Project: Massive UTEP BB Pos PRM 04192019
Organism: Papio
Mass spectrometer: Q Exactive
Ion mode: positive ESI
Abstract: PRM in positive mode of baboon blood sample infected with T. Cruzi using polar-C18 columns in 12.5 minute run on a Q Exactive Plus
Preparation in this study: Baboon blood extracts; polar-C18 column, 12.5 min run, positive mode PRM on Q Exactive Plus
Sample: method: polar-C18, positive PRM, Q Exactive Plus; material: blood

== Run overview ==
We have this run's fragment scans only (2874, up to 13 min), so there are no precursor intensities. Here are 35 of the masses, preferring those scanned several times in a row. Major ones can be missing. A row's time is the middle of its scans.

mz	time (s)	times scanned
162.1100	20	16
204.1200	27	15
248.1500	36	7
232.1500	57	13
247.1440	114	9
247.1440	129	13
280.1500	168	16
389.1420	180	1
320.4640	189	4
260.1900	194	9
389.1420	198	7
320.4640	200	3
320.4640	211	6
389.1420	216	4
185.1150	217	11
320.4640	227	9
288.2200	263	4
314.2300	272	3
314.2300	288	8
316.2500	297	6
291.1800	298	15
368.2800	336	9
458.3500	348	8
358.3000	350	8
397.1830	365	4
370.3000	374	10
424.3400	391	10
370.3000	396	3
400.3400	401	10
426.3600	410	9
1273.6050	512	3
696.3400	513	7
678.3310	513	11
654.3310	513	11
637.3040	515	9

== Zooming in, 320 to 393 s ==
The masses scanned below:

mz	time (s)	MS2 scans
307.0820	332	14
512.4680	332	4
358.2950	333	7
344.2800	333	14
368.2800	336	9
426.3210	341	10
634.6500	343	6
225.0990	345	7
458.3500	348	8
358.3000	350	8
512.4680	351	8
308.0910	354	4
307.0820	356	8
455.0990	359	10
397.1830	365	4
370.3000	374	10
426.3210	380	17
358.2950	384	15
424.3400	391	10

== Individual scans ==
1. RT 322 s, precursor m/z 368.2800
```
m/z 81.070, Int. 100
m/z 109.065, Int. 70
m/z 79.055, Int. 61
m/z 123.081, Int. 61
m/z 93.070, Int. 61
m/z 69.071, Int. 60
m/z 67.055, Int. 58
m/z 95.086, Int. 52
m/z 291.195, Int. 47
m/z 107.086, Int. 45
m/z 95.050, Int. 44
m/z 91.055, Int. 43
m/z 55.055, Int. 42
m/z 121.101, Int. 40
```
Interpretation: The ion is C21H38NO4+.
Annotated peaks:
  291.195: C18H27O3+
  123.081: C8H11O+
  121.101: C9H13+
  109.065: C7H9O+
  107.086: C8H11+
  95.086: C7H11+
  95.050: C6H7O+
  93.070: C7H9+
  91.055: C7H7+
  81.070: C6H9+
  79.055: C6H7+
  69.071: C5H9+
  67.055: C5H7+
  55.055: C4H7+

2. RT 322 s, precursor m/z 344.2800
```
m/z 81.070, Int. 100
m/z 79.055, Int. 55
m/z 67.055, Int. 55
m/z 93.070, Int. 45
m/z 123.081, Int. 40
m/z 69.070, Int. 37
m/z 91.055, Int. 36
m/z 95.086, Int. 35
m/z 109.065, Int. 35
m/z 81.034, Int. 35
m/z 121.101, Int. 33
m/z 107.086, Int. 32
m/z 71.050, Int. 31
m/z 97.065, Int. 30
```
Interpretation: Best ion formula, uncertain: C19H38NO4+.
Annotated peaks:
  123.081: C8H11O+
  121.101: C9H13+
  109.065: C7H9O+
  107.086: C8H11+
  97.065: C6H9O+
  95.086: C7H11+
  93.070: C7H9+
  91.055: C7H7+
  81.070: C6H9+
  81.034: C5H5O+
  79.055: C6H7+
  71.050: C4H7O+
  69.070: C5H9+
  67.055: C5H7+

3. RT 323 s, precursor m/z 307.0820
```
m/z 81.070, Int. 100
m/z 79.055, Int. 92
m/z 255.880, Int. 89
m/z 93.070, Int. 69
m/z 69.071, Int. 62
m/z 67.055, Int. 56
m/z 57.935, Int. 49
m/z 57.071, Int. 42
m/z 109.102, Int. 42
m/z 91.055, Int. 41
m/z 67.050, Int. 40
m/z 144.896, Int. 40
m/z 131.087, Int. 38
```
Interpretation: Best ion formula, uncertain: C16H11N4O3+. This spectrum alone may not be enough to confirm it.

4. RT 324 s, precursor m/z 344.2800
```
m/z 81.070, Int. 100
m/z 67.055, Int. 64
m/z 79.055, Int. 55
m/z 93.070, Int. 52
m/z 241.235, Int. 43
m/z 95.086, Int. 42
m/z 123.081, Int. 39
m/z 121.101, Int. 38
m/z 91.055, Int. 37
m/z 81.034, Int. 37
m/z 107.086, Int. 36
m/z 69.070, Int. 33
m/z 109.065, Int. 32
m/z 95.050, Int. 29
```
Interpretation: Best ion formula, uncertain: C19H38NO4+.
Annotated peaks:
  123.081: C8H11O+
  121.101: C9H13+
  109.065: C7H9O+
  107.086: C8H11+
  95.086: C7H11+
  95.050: C6H7O+
  93.070: C7H9+
  91.055: C7H7+
  81.070: C6H9+
  81.034: C5H5O+
  79.055: C6H7+
  69.070: C5H9+
  67.055: C5H7+

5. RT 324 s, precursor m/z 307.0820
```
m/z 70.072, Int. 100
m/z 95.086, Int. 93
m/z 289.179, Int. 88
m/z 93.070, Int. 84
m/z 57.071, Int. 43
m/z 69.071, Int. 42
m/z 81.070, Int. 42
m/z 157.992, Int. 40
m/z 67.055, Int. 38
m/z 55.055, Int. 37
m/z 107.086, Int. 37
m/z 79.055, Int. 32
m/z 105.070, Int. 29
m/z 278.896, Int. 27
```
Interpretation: Low-mass fragments fit 107.086 C8H11+, 105.070 C8H9+, 95.086 C7H11+, 93.070 C7H9+, 81.070 C6H9+, 79.055 C6H7+, 69.071 C5H9+, 67.055 C5H7+, 57.071 C4H9+, 55.055 C4H7+. No formula scored well. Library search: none.

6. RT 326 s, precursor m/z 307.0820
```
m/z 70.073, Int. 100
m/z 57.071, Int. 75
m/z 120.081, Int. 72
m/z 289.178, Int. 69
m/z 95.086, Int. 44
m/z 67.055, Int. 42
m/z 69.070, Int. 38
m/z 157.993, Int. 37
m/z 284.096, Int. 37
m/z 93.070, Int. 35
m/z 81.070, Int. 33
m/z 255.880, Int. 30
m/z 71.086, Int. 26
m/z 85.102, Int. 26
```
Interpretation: Low-mass fragments fit 95.086 C7H11+, 93.070 C7H9+, 85.102 C6H13+, 81.070 C6H9+, 71.086 C5H11+, 69.070 C5H9+, 67.055 C5H7+, 57.071 C4H9+. No formula scored well. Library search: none.

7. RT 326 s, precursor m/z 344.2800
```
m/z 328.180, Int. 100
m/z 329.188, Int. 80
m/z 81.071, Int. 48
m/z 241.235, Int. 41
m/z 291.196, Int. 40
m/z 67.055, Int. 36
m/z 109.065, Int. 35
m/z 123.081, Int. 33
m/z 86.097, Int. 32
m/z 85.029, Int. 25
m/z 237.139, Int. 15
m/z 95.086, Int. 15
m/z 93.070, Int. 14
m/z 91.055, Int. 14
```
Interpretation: Best ion formula, uncertain: C19H38NO4+.
Annotated peaks:
  123.081: C8H11O+
  109.065: C7H9O+
  95.086: C7H11+
  93.070: C7H9+
  91.055: C7H7+
  86.097: C5H12N+
  85.029: C4H5O2+
  81.071: C6H9+
  67.055: C5H7+

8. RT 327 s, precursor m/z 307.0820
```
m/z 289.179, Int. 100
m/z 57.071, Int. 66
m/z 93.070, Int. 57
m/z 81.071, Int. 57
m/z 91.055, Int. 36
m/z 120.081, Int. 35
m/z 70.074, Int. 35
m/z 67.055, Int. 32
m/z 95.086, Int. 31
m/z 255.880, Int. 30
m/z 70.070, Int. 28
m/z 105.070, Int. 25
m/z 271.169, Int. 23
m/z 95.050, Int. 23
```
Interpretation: Low-mass fragments fit 105.070 C8H9+, 95.086 C7H11+, 93.070 C7H9+, 91.055 C7H7+, 81.071 C6H9+, 67.055 C5H7+, 57.071 C4H9+. Often a marker: 91.055 (benzyl or tropylium); isomers are possible. No formula scored well. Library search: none.

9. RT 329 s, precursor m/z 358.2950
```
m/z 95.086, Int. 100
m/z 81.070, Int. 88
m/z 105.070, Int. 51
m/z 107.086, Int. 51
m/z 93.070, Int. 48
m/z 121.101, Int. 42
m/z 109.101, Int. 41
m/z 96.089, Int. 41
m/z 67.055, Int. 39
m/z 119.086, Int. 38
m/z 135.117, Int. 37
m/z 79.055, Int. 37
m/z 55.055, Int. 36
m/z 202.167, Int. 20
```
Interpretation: Best ion formula, uncertain: C20H40NO4+. This scan alone may not settle the call.
Annotated peaks:
  135.117: C10H15+
  121.101: C9H13+
  119.086: C9H11+
  109.101: C8H13+
  107.086: C8H11+
  105.070: C8H9+
  95.086: C7H11+
  93.070: C7H9+
  81.070: C6H9+
  79.055: C6H7+
  67.055: C5H7+
  55.055: C4H7+

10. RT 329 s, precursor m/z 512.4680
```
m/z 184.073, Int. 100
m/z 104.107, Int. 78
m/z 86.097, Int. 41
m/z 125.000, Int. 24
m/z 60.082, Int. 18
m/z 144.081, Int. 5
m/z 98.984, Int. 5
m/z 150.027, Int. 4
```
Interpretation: Low-mass fragments fit 144.081 C10H10N+, 104.107 C5H14NO+, 86.097 C5H12N+, 60.082 C3H10N+. Often a marker: 104.107 (choline); isomers are possible. No formula scored well. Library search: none.

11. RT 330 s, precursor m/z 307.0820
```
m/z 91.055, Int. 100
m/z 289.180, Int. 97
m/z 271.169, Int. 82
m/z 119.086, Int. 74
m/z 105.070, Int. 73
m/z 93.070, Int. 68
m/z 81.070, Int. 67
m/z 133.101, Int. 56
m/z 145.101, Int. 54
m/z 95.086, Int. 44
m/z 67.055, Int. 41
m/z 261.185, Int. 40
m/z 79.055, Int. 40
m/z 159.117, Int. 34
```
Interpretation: Best ion formula, uncertain: C16H11N4O3+. This spectrum alone may not be enough to confirm it.

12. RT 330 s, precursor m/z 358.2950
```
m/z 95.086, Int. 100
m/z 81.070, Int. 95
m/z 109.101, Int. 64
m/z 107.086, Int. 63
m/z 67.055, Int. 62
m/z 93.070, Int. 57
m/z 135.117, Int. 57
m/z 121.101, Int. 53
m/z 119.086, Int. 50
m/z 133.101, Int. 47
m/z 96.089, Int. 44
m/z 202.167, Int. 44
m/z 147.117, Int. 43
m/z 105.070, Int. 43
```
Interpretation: Best ion formula, uncertain: C20H40NO4+. This scan alone may not settle the call.
Annotated peaks:
  147.117: C11H15+
  135.117: C10H15+
  133.101: C10H13+
  121.101: C9H13+
  119.086: C9H11+
  109.101: C8H13+
  107.086: C8H11+
  105.070: C8H9+
  95.086: C7H11+
  93.070: C7H9+
  81.070: C6H9+
  67.055: C5H7+

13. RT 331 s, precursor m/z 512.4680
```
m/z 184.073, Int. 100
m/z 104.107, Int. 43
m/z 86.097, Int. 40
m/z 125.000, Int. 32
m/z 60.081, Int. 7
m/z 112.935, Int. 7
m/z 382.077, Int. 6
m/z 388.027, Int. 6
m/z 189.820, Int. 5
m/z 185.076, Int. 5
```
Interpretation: Low-mass fragments fit 104.107 C5H14NO+, 86.097 C5H12N+, 60.081 C3H10N+. Often a marker: 104.107 (choline); isomers are possible. No formula scored well. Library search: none.

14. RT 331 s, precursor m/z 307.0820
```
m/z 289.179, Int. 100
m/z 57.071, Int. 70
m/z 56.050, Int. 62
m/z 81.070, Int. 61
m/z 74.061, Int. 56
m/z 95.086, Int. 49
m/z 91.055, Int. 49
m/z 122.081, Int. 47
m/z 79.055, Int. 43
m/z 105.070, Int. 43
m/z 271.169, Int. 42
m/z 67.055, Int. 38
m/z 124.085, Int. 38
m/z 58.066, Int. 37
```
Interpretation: Best ion formula, uncertain: C15H15O7+. This spectrum alone may not be enough to confirm it.

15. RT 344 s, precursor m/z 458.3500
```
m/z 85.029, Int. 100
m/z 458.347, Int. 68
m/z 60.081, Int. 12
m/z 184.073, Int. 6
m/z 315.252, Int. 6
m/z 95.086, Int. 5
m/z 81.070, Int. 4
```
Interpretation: CAR 18:1;O2, C25H47NO6, [M+H]+; acylcarnitine by its class-specific fragments.
Annotated peaks:
  458.347: C25H48NO6+ (precursor)
  315.252: C18H35O4+
  95.086: C7H11+
  85.029: C4H5O2+
  81.070: C6H9+
  60.081: C3H10N+

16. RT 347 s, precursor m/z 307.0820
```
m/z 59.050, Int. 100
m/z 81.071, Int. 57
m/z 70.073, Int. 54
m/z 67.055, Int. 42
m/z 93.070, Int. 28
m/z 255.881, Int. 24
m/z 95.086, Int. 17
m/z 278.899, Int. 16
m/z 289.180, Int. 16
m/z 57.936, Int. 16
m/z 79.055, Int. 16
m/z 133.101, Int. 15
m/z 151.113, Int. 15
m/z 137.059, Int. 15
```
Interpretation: Low-mass fragments fit 151.113 C10H15O+, 95.086 C7H11+, 93.070 C7H9+, 81.071 C6H9+, 79.055 C6H7+, 67.055 C5H7+, 59.050 C3H7O+. No formula scored well. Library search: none.

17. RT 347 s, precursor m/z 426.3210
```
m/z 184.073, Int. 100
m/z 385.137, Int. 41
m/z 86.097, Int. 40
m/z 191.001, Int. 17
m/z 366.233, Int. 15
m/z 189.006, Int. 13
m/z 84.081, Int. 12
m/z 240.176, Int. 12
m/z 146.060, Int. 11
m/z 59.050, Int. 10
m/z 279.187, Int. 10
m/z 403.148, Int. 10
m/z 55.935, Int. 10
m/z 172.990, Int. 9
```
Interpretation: Low-mass fragments fit 86.097 C5H12N+, 84.081 C5H10N+, 59.050 C3H7O+. No formula scored well. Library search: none.

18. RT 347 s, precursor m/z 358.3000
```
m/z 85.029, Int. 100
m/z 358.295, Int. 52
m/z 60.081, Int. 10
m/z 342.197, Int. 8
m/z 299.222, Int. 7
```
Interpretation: Low-mass fragments fit 85.029 C4H5O2+, 60.081 C3H10N+. Often a marker: 85.029 (the acylcarnitine marker); isomers are possible. No formula scored well. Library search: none.

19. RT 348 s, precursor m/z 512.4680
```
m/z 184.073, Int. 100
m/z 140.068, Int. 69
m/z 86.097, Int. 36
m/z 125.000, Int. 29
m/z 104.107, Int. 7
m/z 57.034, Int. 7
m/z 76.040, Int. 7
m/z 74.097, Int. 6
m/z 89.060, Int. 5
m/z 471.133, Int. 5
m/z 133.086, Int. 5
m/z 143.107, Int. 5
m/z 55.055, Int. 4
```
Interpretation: Low-mass fragments fit 104.107 C5H14NO+, 89.060 C4H9O2+, 86.097 C5H12N+, 76.040 C2H6NO2+, 74.097 C4H12N+, 57.034 C3H5O+. No formula scored well. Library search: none.

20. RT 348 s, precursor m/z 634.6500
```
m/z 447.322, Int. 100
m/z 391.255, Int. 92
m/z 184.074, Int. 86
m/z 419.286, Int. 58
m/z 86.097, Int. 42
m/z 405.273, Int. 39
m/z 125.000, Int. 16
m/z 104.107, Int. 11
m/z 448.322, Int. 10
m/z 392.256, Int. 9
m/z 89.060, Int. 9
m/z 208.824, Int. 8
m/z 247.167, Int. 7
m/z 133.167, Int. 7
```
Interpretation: Low-mass fragments fit 104.107 C5H14NO+, 89.060 C4H9O2+, 86.097 C5H12N+. No formula scored well. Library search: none.

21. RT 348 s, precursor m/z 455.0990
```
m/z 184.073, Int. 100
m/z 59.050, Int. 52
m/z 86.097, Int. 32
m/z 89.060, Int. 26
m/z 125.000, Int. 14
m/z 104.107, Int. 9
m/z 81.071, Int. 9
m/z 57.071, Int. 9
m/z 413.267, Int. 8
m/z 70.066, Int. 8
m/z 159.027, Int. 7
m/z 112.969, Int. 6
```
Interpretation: Low-mass fragments fit 104.107 C5H14NO+, 89.060 C4H9O2+, 86.097 C5H12N+, 81.071 C6H9+, 70.066 C4H8N+, 59.050 C3H7O+, 57.071 C4H9+. Often a marker: 89.060 (polyethylene glycol unit); isomers are possible. No formula scored well. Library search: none.

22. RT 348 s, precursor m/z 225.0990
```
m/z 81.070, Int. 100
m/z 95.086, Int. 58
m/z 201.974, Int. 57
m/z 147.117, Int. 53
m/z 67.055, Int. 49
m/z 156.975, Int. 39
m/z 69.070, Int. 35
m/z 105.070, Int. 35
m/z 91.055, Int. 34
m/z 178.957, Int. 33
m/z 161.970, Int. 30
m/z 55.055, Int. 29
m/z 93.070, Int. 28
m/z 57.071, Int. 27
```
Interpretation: Low-mass fragments fit 105.070 C8H9+, 95.086 C7H11+, 93.070 C7H9+, 91.055 C7H7+, 81.070 C6H9+, 69.070 C5H9+, 67.055 C5H7+, 57.071 C4H9+, 55.055 C4H7+. Often a marker: 91.055 (benzyl or tropylium); isomers are possible. No formula scored well. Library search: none.

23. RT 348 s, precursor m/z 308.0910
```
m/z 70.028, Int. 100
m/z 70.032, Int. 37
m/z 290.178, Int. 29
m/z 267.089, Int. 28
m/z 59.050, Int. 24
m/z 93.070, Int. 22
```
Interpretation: Low-mass fragments fit 70.028 C3H4NO+, 59.050 C3H7O+. No formula scored well. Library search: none.

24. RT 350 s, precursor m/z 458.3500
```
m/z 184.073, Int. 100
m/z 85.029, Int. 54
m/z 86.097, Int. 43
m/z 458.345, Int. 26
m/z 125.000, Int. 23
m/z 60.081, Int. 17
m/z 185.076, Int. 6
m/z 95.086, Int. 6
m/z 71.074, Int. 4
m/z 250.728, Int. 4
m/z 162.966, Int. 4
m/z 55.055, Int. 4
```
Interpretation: Lipid: CAR 18:1;O2 (C25H47NO6, [M+H]+). Only the carbons, unsaturation and extra oxygens of the chain are known.
Annotated peaks:
  458.345: C25H48NO6+ (precursor)
  95.086: C7H11+
  86.097: C5H12N+
  85.029: C4H5O2+
  60.081: C3H10N+
  55.055: C4H7+

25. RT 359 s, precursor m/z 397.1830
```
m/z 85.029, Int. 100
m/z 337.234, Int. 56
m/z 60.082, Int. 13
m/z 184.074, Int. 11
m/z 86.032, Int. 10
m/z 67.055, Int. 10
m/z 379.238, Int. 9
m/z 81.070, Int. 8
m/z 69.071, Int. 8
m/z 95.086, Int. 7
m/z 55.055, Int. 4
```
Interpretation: Best ion formula, uncertain: C18H30NaO8+.
Annotated peaks:
  95.086: C7H11+
  85.029: C4H5O2+
  81.070: C6H9+
  69.071: C5H9+
  67.055: C5H7+
  55.055: C4H7+

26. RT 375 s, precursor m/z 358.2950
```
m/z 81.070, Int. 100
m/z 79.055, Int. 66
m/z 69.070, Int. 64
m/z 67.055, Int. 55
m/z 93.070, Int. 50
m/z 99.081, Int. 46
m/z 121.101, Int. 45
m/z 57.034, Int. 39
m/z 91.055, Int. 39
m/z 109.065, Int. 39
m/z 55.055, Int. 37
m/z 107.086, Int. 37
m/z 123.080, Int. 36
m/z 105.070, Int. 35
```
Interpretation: The ion is C20H40NO4+.
Annotated peaks:
  123.080: C8H11O+
  121.101: C9H13+
  109.065: C7H9O+
  107.086: C8H11+
  105.070: C8H9+
  99.081: C6H11O+
  93.070: C7H9+
  91.055: C7H7+
  81.070: C6H9+
  79.055: C6H7+
  69.070: C5H9+
  67.055: C5H7+
  57.034: C3H5O+
  55.055: C4H7+

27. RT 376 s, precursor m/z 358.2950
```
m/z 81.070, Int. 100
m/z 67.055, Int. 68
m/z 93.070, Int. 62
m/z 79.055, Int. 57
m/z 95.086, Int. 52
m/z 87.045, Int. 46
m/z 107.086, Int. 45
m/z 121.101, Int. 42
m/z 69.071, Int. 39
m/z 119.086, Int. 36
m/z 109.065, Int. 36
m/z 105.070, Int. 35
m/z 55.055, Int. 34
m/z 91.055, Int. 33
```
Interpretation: The ion is C20H40NO4+.
Annotated peaks:
  121.101: C9H13+
  119.086: C9H11+
  109.065: C7H9O+
  107.086: C8H11+
  105.070: C8H9+
  95.086: C7H11+
  93.070: C7H9+
  91.055: C7H7+
  87.045: C4H7O2+
  81.070: C6H9+
  79.055: C6H7+
  69.071: C5H9+
  67.055: C5H7+
  55.055: C4H7+

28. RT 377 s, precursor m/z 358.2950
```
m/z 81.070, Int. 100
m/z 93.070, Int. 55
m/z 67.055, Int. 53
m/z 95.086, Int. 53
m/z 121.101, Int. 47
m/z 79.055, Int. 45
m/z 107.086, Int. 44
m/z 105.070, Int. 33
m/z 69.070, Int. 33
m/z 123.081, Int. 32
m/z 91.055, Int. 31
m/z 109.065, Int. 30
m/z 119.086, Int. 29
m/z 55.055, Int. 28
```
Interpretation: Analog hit: 14-hydroxy-14-(hydroxymethyl)-5,9-dimethyltetracyclo[11.2.1.0,.0,]hexadecane-5-carboxylic acid | CC1(C(=O)O)CCCC2(C)C3CCC4CC3(CCC12)CC4(O)CO | [M+NH4]+ | delta +4.0313 | +H4. So [M+NH4]+ of C20H36O4. Probably four more hydrogens; the site is not known. The formula is firmer than the structure.
Annotated peaks:
  123.081: C8H11O+
  121.101: C9H13+
  119.086: C9H11+
  109.065: C7H9O+
  107.086: C8H11+
  105.070: C8H9+
  95.086: C7H11+
  93.070: C7H9+
  91.055: C7H7+
  81.070: C6H9+
  79.055: C6H7+
  69.070: C5H9+
  67.055: C5H7+
  55.055: C4H7+

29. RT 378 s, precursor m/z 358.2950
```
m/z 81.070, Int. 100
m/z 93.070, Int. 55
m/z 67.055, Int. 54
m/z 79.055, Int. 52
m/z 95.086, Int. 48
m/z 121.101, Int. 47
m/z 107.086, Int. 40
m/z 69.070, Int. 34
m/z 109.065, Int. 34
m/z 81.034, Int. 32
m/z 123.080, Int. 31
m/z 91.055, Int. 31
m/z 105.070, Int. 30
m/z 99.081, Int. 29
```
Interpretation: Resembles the [M+NH4]+ spectrum of 14-hydroxy-14-(hydroxymethyl)-5,9-dimethyltetracyclo[11.2.1.0,.0,]hexadecane-5-carboxylic acid (CC1(C(=O)O)CCCC2(C)C3CCC4CC3(CCC12)CC4(O)CO, m/z 354.2639); the precursor differs by +H4. Formula C20H36O4, [M+NH4]+. The scaffold is a hypothesis.
Annotated peaks:
  123.080: C8H11O+
  121.101: C9H13+
  109.065: C7H9O+
  107.086: C8H11+
  105.070: C8H9+
  99.081: C6H11O+
  95.086: C7H11+
  93.070: C7H9+
  91.055: C7H7+
  81.070: C6H9+
  79.055: C6H7+
  69.070: C5H9+
  67.055: C5H7+

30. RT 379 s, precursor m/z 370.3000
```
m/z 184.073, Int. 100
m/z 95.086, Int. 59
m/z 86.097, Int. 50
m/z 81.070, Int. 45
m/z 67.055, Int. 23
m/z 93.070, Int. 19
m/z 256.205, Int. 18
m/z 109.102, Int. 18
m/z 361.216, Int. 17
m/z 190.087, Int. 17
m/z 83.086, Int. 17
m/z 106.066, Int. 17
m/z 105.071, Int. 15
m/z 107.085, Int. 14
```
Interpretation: Low-mass fragments fit 109.102 C8H13+, 106.066 C7H8N+, 105.071 C8H9+, 95.086 C7H11+, 93.070 C7H9+, 86.097 C5H12N+, 83.086 C6H11+, 81.070 C6H9+, 67.055 C5H7+. No formula scored well. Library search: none.

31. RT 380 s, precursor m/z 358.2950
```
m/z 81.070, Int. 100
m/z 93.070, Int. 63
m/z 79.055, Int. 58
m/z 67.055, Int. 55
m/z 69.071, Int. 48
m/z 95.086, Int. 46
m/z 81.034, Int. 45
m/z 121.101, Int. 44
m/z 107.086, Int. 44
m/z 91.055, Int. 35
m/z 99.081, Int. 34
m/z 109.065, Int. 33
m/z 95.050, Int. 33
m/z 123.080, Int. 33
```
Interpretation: The ion is C20H40NO4+.
Annotated peaks:
  123.080: C8H11O+
  121.101: C9H13+
  109.065: C7H9O+
  107.086: C8H11+
  99.081: C6H11O+
  95.086: C7H11+
  95.050: C6H7O+
  93.070: C7H9+
  91.055: C7H7+
  81.070: C6H9+
  81.034: C5H5O+
  79.055: C6H7+
  69.071: C5H9+
  67.055: C5H7+

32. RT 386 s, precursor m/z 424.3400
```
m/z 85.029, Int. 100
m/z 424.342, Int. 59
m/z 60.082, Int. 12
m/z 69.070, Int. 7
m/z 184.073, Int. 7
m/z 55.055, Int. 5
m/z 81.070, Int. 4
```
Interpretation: The ion is C25H46NO4+. Class: Fatty Acyls.
Annotated peaks:
  424.342: C25H46NO4+ (precursor)
  85.029: C4H5O2+
  81.070: C6H9+
  69.070: C5H9+
  60.082: C3H10N+
  55.055: C4H7+

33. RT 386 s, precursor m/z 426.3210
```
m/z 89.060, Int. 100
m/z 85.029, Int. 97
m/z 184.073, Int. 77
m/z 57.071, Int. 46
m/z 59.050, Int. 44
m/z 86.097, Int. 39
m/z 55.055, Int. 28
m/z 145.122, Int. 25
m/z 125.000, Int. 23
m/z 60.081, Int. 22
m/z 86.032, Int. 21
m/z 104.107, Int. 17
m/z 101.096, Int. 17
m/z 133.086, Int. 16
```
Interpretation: Fragments are those of a acylcarnitine. Mass fits CAR 17:2;O, C24H43NO5, as [M+H]+. Only the carbons, unsaturation and extra oxygens of the chain are known.
Annotated peaks:
  145.122: C8H17O2+
  104.107: C5H14NO+
  101.096: C6H13O+
  86.097: C5H12N+
  85.029: C4H5O2+
  60.081: C3H10N+
  59.050: C3H7O+
  57.071: C4H9+
  55.055: C4H7+

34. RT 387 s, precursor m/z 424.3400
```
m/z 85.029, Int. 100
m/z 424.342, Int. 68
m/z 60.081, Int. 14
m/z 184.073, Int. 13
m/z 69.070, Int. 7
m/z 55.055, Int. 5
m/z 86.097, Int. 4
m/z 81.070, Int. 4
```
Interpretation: The ion is C25H46NO4+. Class: Fatty Acyls.
Annotated peaks:
  424.342: C25H46NO4+ (precursor)
  86.097: C5H12N+
  85.029: C4H5O2+
  81.070: C6H9+
  69.070: C5H9+
  60.081: C3H10N+
  55.055: C4H7+

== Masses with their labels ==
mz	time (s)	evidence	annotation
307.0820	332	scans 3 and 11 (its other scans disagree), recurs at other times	tentatively C16H11N4O3+ (perhaps background, or a peak's tail)
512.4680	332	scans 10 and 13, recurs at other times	unknown (perhaps background, or a peak's tail)
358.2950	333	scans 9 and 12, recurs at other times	tentatively C20H40NO4+ (perhaps background, or a peak's tail)
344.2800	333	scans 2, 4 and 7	tentatively C19H38NO4+
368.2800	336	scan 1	C21H38NO4+
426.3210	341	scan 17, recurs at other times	unknown (perhaps background, or a peak's tail)
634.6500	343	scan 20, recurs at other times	unknown (perhaps background, or a peak's tail)
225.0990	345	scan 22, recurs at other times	unknown (perhaps background, or a peak's tail)
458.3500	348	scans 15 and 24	CAR 18:1;O2, C25H47NO6 [M+H]+
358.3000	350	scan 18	unknown
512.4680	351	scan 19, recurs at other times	unknown (perhaps background, or a peak's tail)
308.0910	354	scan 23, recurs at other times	unknown (perhaps background, or a peak's tail)
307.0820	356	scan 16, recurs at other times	unknown (perhaps background, or a peak's tail)
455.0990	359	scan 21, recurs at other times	unknown (perhaps background, or a peak's tail)
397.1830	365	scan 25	tentatively C18H30NaO8+
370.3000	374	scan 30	unknown
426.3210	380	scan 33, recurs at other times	CAR 17:2;O, C24H43NO5 [M+H]+ (perhaps background, or a peak's tail)
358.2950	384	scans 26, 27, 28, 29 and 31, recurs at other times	probably C20H36O4 [M+NH4]+ (perhaps background, or a peak's tail)
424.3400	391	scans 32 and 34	C25H46NO4+